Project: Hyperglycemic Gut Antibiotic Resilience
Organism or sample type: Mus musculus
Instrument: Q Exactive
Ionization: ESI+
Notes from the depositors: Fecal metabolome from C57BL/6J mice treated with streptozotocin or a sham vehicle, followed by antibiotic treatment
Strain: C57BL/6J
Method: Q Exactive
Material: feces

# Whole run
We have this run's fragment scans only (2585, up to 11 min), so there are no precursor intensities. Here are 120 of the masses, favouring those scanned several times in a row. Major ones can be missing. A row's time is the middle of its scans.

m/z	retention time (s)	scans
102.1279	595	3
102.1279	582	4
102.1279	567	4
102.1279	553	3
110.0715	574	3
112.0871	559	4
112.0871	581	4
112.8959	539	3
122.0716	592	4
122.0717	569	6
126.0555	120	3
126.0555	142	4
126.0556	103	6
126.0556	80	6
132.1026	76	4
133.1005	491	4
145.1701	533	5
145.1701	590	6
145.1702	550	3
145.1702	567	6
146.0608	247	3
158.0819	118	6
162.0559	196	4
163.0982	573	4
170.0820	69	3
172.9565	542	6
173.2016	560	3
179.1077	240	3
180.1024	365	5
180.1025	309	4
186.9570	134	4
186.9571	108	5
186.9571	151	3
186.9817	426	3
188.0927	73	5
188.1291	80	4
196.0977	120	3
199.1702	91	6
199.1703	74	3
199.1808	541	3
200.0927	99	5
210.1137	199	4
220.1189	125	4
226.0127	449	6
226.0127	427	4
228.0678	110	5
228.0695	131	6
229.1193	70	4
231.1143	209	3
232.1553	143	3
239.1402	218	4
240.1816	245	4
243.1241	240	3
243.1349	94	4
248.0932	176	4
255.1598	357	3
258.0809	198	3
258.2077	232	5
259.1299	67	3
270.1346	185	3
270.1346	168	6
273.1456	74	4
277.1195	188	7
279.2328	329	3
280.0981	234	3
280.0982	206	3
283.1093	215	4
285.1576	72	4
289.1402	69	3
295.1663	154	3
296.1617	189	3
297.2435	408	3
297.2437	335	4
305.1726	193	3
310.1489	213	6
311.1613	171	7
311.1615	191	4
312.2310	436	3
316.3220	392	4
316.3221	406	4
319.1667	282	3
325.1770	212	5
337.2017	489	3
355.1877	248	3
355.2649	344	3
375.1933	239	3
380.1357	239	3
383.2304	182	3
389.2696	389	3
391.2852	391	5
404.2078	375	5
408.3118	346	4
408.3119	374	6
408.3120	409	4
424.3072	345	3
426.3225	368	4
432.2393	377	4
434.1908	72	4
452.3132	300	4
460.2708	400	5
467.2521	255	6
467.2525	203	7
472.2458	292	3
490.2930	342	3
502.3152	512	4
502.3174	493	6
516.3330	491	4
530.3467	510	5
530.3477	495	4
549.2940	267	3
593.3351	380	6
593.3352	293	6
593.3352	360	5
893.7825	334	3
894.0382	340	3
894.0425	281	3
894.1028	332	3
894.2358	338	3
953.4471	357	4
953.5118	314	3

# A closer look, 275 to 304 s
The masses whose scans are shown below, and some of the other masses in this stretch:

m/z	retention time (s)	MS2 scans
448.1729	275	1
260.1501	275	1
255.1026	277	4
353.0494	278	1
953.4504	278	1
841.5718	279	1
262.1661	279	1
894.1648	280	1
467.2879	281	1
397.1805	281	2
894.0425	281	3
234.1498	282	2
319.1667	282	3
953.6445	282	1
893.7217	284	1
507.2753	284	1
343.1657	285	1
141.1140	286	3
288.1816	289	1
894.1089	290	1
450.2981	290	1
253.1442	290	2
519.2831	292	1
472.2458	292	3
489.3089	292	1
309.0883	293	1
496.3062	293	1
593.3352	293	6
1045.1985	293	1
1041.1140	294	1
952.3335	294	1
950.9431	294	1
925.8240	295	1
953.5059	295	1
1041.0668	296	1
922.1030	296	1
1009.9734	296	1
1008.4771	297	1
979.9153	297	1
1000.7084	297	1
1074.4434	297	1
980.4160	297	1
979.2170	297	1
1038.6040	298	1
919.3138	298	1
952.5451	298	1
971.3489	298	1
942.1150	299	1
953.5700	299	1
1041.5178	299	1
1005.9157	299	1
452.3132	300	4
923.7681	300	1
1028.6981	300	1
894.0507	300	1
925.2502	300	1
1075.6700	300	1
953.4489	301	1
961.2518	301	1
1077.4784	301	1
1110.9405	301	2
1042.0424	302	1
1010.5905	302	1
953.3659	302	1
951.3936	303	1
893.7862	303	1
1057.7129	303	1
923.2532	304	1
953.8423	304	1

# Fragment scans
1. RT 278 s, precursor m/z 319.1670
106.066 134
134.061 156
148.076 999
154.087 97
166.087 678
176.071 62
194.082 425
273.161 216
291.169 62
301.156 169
Assigned product ions: 273.161 C16H21N2O2+, 194.082 C10H12NO3+, 166.087 C9H12NO2+, 148.076 C9H10NO+. Likely formula C17H22N2O4 ([M+H]+, ion C17H23N2O4+).

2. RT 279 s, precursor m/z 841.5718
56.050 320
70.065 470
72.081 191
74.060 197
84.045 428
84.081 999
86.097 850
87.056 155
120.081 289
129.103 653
Fragments with one fitting formula: 86.097 C5H12N+, 84.081 C5H10N+, 84.045 C4H6NO+, 70.065 C4H8N+, 56.050 C3H6N+. Possible markers: 86.097 (leucine or isoleucine immonium), 84.081 (lysine or pipecolate immonium), 84.045 (glutamate or glutamine fragment).

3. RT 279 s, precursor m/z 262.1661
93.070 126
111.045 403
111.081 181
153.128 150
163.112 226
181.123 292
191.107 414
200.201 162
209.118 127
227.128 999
Assigned product ions: 227.128 C12H19O4+, 191.107 C12H15O2+, 111.045 C6H7O2+. Composition C12H24NO5+; not identified further.

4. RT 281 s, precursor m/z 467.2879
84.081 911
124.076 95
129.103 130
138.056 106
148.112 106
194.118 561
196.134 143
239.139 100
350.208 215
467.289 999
Composition C23H39N4O6+; not identified further. Class: Carboxylic acids and derivatives.

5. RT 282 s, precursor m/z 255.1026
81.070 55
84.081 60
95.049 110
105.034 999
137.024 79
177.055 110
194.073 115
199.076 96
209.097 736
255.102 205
Neutral losses: CH2O2 (formic acid (or H2O + CO)) to 209.097, C6H6 (benzene) to 177.055. Marker ions: 105.034 benzoyl. [M+H]+, C16H14O3, CC(C(=O)O)c1cccc(C(=O)c2ccccc2)c1, Ketoprofen [level 2]. Compound class: Benzene and substituted derivatives.

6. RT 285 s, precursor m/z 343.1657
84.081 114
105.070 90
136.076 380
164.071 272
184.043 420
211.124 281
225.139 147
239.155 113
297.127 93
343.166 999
Ion formula probably C19H23N2O4+. May be an in-source fragment.

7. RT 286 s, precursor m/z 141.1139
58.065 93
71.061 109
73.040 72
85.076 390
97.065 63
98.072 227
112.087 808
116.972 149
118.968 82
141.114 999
Peaks explained: 112.087 C5H10N3+, 85.076 C4H9N2+. Likely Methenamine, C1N2CN3CN1CN(C2)C3 (C6H12N4, [M+H]+). Class: Diazinanes.
Ranked candidates for C6H12N4 [M+H]+: Methenamine, C1N2CN3CN1CN(C2)C3 0.86 | other 0.14

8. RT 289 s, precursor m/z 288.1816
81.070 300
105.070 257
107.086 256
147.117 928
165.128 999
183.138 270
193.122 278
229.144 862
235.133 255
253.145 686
Likely formula C14H22O5 ([M+NH4]+, ion C14H26NO5+).

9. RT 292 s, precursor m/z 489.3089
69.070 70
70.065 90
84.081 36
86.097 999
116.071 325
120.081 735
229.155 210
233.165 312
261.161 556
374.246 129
Peaks explained: 261.161 C15H21N2O2+, 233.165 C14H21N2O+, 229.155 C11H21N2O3+, 120.081 C8H10N+, 116.071 C5H10NO2+, 86.097 C5H12N+. Likely formula C26H40N4O5 ([M+H]+, ion C26H41N4O5+).
Ranked candidates for C26H40N4O5 [M+H]+: CCC(C)C(N)C(=O)NC(Cc1ccccc1)C(=O)NC(C(=O)N1CCCC1C(=O)O)C(C)CC (in silico) 0.09 | CCC(C)C(N)C(=O)NC(Cc1ccccc1)C(=O)NC(CC(C)C)C(=O)N1CCCC1C(=O)O (in silico) 0.03 | CCC(C)C(NC(=O)C(Cc1ccccc1)NC(=O)C(N)CC(C)C)C(=O)N1CCCC1C(=O)O (in silico) 0.03 | other 0.85

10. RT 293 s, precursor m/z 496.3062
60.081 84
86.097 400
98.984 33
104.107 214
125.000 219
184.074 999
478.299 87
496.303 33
Fragment formulas: 184.074 C5H15NO4P+, 125.000 C2H6O4P+, 86.097 C5H12N+. [M+H]+ of PC 15:0, C23H46NO8P.

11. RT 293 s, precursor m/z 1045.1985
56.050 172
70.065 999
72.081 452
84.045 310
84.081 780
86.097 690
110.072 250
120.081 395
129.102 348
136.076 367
Fragments with one fitting formula: 120.081 C8H10N+, 86.097 C5H12N+, 84.081 C5H10N+, 72.081 C4H10N+, 70.065 C4H8N+. Possible markers: 120.081 (phenylalanine immonium), 86.097 (leucine or isoleucine immonium), 84.081 (lysine or pipecolate immonium).

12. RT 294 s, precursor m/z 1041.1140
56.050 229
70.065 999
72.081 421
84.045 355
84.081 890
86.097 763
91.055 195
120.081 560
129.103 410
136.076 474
Fragments with one fitting formula: 120.081 C8H10N+, 86.097 C5H12N+, 84.081 C5H10N+, 72.081 C4H10N+, 70.065 C4H8N+. Possible markers: 120.081 (phenylalanine immonium), 86.097 (leucine or isoleucine immonium), 84.081 (lysine or pipecolate immonium).

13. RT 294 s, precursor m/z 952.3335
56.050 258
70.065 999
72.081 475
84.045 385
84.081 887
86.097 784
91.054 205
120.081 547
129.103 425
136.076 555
Fragments with one fitting formula: 120.081 C8H10N+, 86.097 C5H12N+, 84.081 C5H10N+, 72.081 C4H10N+, 70.065 C4H8N+. Possible markers: 120.081 (phenylalanine immonium), 86.097 (leucine or isoleucine immonium), 84.081 (lysine or pipecolate immonium).

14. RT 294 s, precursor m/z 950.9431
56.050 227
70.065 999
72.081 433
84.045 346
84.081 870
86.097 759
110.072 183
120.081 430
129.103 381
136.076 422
Fragments with one fitting formula: 120.081 C8H10N+, 86.097 C5H12N+, 84.081 C5H10N+, 72.081 C4H10N+, 70.065 C4H8N+. Possible markers: 120.081 (phenylalanine immonium), 86.097 (leucine or isoleucine immonium), 84.081 (lysine or pipecolate immonium).

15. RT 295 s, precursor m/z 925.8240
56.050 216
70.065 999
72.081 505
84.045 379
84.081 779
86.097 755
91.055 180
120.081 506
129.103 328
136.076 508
Fragments with one fitting formula: 120.081 C8H10N+, 86.097 C5H12N+, 84.081 C5H10N+, 72.081 C4H10N+, 70.065 C4H8N+. Possible markers: 120.081 (phenylalanine immonium), 86.097 (leucine or isoleucine immonium), 84.081 (lysine or pipecolate immonium).

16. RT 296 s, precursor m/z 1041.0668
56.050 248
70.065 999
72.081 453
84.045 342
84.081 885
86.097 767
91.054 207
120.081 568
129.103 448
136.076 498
Fragments with one fitting formula: 120.081 C8H10N+, 86.097 C5H12N+, 84.081 C5H10N+, 72.081 C4H10N+, 70.065 C4H8N+. Possible markers: 120.081 (phenylalanine immonium), 86.097 (leucine or isoleucine immonium), 84.081 (lysine or pipecolate immonium).

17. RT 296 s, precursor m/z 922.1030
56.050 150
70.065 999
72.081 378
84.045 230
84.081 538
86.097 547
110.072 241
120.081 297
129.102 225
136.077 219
Fragments with one fitting formula: 120.081 C8H10N+, 86.097 C5H12N+, 84.081 C5H10N+, 72.081 C4H10N+, 70.065 C4H8N+. Possible markers: 120.081 (phenylalanine immonium), 86.097 (leucine or isoleucine immonium), 84.081 (lysine or pipecolate immonium).

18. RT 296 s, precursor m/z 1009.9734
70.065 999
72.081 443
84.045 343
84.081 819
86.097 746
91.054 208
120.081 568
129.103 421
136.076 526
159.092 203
Fragments with one fitting formula: 120.081 C8H10N+, 86.097 C5H12N+, 84.081 C5H10N+, 72.081 C4H10N+, 70.065 C4H8N+. Possible markers: 120.081 (phenylalanine immonium), 86.097 (leucine or isoleucine immonium), 84.081 (lysine or pipecolate immonium).

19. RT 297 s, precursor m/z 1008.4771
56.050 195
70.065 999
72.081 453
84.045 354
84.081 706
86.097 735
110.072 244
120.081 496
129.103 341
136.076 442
Fragments with one fitting formula: 120.081 C8H10N+, 86.097 C5H12N+, 84.081 C5H10N+, 72.081 C4H10N+, 70.065 C4H8N+. Possible markers: 120.081 (phenylalanine immonium), 86.097 (leucine or isoleucine immonium), 84.081 (lysine or pipecolate immonium).

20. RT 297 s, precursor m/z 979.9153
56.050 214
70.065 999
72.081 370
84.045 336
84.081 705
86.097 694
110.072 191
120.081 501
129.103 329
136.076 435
Fragments with one fitting formula: 120.081 C8H10N+, 86.097 C5H12N+, 84.081 C5H10N+, 72.081 C4H10N+, 70.065 C4H8N+. Possible markers: 120.081 (phenylalanine immonium), 86.097 (leucine or isoleucine immonium), 84.081 (lysine or pipecolate immonium).

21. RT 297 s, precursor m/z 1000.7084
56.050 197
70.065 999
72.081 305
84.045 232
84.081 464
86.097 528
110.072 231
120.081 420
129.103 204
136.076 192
Fragments with one fitting formula: 120.081 C8H10N+, 86.097 C5H12N+, 84.081 C5H10N+, 72.081 C4H10N+, 70.065 C4H8N+. Possible markers: 120.081 (phenylalanine immonium), 86.097 (leucine or isoleucine immonium), 84.081 (lysine or pipecolate immonium).

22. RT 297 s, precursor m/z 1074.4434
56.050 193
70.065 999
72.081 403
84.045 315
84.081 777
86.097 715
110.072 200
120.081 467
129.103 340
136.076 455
Fragments with one fitting formula: 120.081 C8H10N+, 86.097 C5H12N+, 84.081 C5H10N+, 72.081 C4H10N+, 70.065 C4H8N+. Possible markers: 120.081 (phenylalanine immonium), 86.097 (leucine or isoleucine immonium), 84.081 (lysine or pipecolate immonium).

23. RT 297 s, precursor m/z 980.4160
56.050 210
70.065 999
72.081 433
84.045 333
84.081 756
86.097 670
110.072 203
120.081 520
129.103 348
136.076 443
Fragments with one fitting formula: 120.081 C8H10N+, 86.097 C5H12N+, 84.081 C5H10N+, 72.081 C4H10N+, 70.065 C4H8N+. Possible markers: 120.081 (phenylalanine immonium), 86.097 (leucine or isoleucine immonium), 84.081 (lysine or pipecolate immonium).

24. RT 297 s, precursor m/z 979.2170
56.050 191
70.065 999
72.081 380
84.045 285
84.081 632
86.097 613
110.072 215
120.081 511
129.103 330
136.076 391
Fragments with one fitting formula: 120.081 C8H10N+, 86.097 C5H12N+, 84.081 C5H10N+, 72.081 C4H10N+, 70.065 C4H8N+. Possible markers: 120.081 (phenylalanine immonium), 86.097 (leucine or isoleucine immonium), 84.081 (lysine or pipecolate immonium).

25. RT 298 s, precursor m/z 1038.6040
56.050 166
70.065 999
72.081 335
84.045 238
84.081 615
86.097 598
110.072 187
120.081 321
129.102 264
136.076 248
Likely formula C27H42O9 ([2M+NH4]+, ion C54H88NO18+). Class: Steroids and steroid derivatives. Another ion of the same compound would help confirm this.

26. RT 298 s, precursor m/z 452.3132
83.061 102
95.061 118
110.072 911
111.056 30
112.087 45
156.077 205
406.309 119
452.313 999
Fragments: 156.077 C6H10N3O2+, 110.072 C5H8N3+. Likely formula C24H41N3O5 ([M+H]+, ion C24H42N3O5+). Class: Carboxylic acids and derivatives.
Ranked candidates for C24H41N3O5 [M+H]+: O=C(O)CCCCCCCCCCCCCCCCC(=O)NC(Cc1cnc[nH]1)C(=O)O (in silico) 0.09 | O=C(CCCCCCCC1OC1CCCCCCCCO)NC(Cc1cnc[nH]1)C(=O)O (in silico) 0.05 | other 0.86

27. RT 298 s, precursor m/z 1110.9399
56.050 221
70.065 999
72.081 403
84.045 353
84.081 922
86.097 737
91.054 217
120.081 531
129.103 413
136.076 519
Fragments with one fitting formula: 120.081 C8H10N+, 86.097 C5H12N+, 84.081 C5H10N+, 72.081 C4H10N+, 70.065 C4H8N+. Possible markers: 120.081 (phenylalanine immonium), 86.097 (leucine or isoleucine immonium), 84.081 (lysine or pipecolate immonium).

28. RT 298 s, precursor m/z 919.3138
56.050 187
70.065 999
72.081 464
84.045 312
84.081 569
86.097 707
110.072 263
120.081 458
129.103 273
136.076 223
Fragments with one fitting formula: 120.081 C8H10N+, 86.097 C5H12N+, 84.081 C5H10N+, 72.081 C4H10N+, 70.065 C4H8N+. Possible markers: 120.081 (phenylalanine immonium), 86.097 (leucine or isoleucine immonium), 84.081 (lysine or pipecolate immonium).

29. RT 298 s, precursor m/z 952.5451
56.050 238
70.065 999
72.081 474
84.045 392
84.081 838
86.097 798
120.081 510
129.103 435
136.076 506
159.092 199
Fragments with one fitting formula: 120.081 C8H10N+, 86.097 C5H12N+, 84.081 C5H10N+, 72.081 C4H10N+, 70.065 C4H8N+. Possible markers: 120.081 (phenylalanine immonium), 86.097 (leucine or isoleucine immonium), 84.081 (lysine or pipecolate immonium).

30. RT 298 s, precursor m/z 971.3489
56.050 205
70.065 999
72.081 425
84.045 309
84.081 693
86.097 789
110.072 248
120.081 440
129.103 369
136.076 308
Fragments with one fitting formula: 120.081 C8H10N+, 86.097 C5H12N+, 84.081 C5H10N+, 72.081 C4H10N+, 70.065 C4H8N+. Possible markers: 120.081 (phenylalanine immonium), 86.097 (leucine or isoleucine immonium), 84.081 (lysine or pipecolate immonium).

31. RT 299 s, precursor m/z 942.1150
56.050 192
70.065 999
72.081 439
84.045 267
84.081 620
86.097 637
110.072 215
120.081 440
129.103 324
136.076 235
Fragments with one fitting formula: 120.081 C8H10N+, 86.097 C5H12N+, 84.081 C5H10N+, 72.081 C4H10N+, 70.065 C4H8N+. Possible markers: 120.081 (phenylalanine immonium), 86.097 (leucine or isoleucine immonium), 84.081 (lysine or pipecolate immonium).

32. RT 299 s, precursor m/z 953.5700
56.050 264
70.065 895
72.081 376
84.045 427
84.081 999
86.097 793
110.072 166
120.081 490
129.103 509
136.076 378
Fragments with one fitting formula: 120.081 C8H10N+, 86.097 C5H12N+, 84.081 C5H10N+, 84.045 C4H6NO+, 70.065 C4H8N+. Possible markers: 120.081 (phenylalanine immonium), 86.097 (leucine or isoleucine immonium), 84.081 (lysine or pipecolate immonium).

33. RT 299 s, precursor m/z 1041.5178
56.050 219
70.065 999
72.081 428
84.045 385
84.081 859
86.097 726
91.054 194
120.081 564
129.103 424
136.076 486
Fragments with one fitting formula: 120.081 C8H10N+, 86.097 C5H12N+, 84.081 C5H10N+, 72.081 C4H10N+, 70.065 C4H8N+. Possible markers: 120.081 (phenylalanine immonium), 86.097 (leucine or isoleucine immonium), 84.081 (lysine or pipecolate immonium).

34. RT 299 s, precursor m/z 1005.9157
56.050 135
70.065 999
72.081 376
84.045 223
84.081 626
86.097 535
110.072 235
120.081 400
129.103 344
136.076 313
Fragments with one fitting formula: 120.081 C8H10N+, 86.097 C5H12N+, 84.081 C5H10N+, 72.081 C4H10N+, 70.065 C4H8N+. Possible markers: 120.081 (phenylalanine immonium), 86.097 (leucine or isoleucine immonium), 84.081 (lysine or pipecolate immonium).

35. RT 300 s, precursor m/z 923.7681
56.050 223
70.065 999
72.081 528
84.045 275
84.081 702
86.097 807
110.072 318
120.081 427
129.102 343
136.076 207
Fragments with one fitting formula: 120.081 C8H10N+, 86.097 C5H12N+, 84.081 C5H10N+, 72.081 C4H10N+, 70.065 C4H8N+. Possible markers: 120.081 (phenylalanine immonium), 86.097 (leucine or isoleucine immonium), 84.081 (lysine or pipecolate immonium).

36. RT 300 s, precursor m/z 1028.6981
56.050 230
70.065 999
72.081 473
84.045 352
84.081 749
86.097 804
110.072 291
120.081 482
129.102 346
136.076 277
Fragments with one fitting formula: 120.081 C8H10N+, 86.097 C5H12N+, 84.081 C5H10N+, 72.081 C4H10N+, 70.065 C4H8N+. Possible markers: 120.081 (phenylalanine immonium), 86.097 (leucine or isoleucine immonium), 84.081 (lysine or pipecolate immonium).

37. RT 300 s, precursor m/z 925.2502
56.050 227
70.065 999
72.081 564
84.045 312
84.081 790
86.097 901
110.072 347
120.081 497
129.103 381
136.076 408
Fragments with one fitting formula: 120.081 C8H10N+, 86.097 C5H12N+, 84.081 C5H10N+, 72.081 C4H10N+, 70.065 C4H8N+. Possible markers: 120.081 (phenylalanine immonium), 86.097 (leucine or isoleucine immonium), 84.081 (lysine or pipecolate immonium).

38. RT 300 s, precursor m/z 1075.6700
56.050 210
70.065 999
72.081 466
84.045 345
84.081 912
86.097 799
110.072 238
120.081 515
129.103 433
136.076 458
Fragments with one fitting formula: 120.081 C8H10N+, 86.097 C5H12N+, 84.081 C5H10N+, 72.081 C4H10N+, 70.065 C4H8N+. Possible markers: 120.081 (phenylalanine immonium), 86.097 (leucine or isoleucine immonium), 84.081 (lysine or pipecolate immonium).

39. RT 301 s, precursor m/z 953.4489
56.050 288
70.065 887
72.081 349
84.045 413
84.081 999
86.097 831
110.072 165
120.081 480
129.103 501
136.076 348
Fragments with one fitting formula: 120.081 C8H10N+, 86.097 C5H12N+, 84.081 C5H10N+, 84.045 C4H6NO+, 70.065 C4H8N+. Possible markers: 120.081 (phenylalanine immonium), 86.097 (leucine or isoleucine immonium), 84.081 (lysine or pipecolate immonium).

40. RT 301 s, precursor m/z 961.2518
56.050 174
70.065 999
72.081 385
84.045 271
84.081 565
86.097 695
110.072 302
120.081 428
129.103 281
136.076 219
Fragments with one fitting formula: 120.081 C8H10N+, 86.097 C5H12N+, 84.081 C5H10N+, 72.081 C4H10N+, 70.065 C4H8N+. Possible markers: 120.081 (phenylalanine immonium), 86.097 (leucine or isoleucine immonium), 84.081 (lysine or pipecolate immonium).

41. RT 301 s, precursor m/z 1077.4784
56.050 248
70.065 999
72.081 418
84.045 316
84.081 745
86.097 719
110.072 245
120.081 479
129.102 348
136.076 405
Fragments with one fitting formula: 120.081 C8H10N+, 86.097 C5H12N+, 84.081 C5H10N+, 72.081 C4H10N+, 70.065 C4H8N+. Possible markers: 120.081 (phenylalanine immonium), 86.097 (leucine or isoleucine immonium), 84.081 (lysine or pipecolate immonium).

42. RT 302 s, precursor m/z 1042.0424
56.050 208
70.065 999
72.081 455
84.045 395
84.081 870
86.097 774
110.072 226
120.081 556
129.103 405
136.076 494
Fragments with one fitting formula: 120.081 C8H10N+, 86.097 C5H12N+, 84.081 C5H10N+, 72.081 C4H10N+, 70.065 C4H8N+. Possible markers: 120.081 (phenylalanine immonium), 86.097 (leucine or isoleucine immonium), 84.081 (lysine or pipecolate immonium).

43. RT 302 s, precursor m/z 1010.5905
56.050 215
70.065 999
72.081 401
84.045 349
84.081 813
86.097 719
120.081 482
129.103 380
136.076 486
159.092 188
Fragments with one fitting formula: 120.081 C8H10N+, 86.097 C5H12N+, 84.081 C5H10N+, 72.081 C4H10N+, 70.065 C4H8N+. Possible markers: 120.081 (phenylalanine immonium), 86.097 (leucine or isoleucine immonium), 84.081 (lysine or pipecolate immonium).

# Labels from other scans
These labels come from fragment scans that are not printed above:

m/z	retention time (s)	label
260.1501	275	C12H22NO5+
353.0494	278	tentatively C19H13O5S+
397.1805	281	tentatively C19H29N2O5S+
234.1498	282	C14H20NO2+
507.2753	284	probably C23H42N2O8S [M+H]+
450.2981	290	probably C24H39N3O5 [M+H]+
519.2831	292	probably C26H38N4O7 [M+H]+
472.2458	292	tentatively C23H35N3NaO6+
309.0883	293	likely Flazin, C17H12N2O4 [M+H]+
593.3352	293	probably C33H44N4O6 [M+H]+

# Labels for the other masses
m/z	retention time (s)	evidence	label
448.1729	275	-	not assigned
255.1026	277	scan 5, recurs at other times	putatively Ketoprofen, C16H14O3 [M+H]+ (perhaps background, or a peak's tail)
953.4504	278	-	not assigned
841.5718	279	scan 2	not assigned
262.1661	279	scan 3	C12H24NO5+
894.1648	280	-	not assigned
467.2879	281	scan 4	C23H39N4O6+
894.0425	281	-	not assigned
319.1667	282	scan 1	probably C17H22N2O4 [M+H]+
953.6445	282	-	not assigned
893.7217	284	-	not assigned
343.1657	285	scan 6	tentatively C19H23N2O4+
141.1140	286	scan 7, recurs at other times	likely Methenamine, C6H12N4 [M+H]+, usually a lab contaminant (perhaps background, or a peak's tail)
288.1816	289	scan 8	probably C14H22O5 [M+NH4]+
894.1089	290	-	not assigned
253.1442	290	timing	probably [M+H-H2O]+ of the molecule that gives 288.1816 (C14H22O5)
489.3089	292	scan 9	probably C26H40N4O5 [M+H]+
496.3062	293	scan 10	PC 15:0, C23H46NO8P [M+H]+
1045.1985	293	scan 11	not assigned
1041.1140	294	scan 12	not assigned
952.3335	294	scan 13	not assigned
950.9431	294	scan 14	not assigned
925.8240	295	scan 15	not assigned
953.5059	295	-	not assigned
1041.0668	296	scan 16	not assigned
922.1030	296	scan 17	not assigned
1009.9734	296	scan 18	not assigned
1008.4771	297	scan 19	not assigned
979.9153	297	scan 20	not assigned
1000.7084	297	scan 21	not assigned
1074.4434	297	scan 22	not assigned
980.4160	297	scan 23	not assigned
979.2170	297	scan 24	not assigned
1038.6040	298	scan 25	probably C27H42O9 [2M+NH4]+
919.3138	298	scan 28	not assigned
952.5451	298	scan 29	not assigned
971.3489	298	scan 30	not assigned
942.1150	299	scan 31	not assigned
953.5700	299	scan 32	not assigned
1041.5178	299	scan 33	not assigned
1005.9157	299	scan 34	not assigned
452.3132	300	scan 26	probably C24H41N3O5 [M+H]+
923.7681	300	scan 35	not assigned
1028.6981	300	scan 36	not assigned
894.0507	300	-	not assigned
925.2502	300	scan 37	not assigned
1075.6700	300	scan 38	not assigned
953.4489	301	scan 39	not assigned
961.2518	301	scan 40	not assigned
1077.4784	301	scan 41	not assigned
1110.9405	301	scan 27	not assigned
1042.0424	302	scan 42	not assigned
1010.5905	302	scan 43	not assigned
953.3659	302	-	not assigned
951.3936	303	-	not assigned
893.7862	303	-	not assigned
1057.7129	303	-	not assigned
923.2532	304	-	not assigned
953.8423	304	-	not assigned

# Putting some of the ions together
- At 289 s, 2 masses probably come from one molecule, C14H22O5: 288.1816 [M+NH4]+ and 253.1442 [M+H-H2O]+.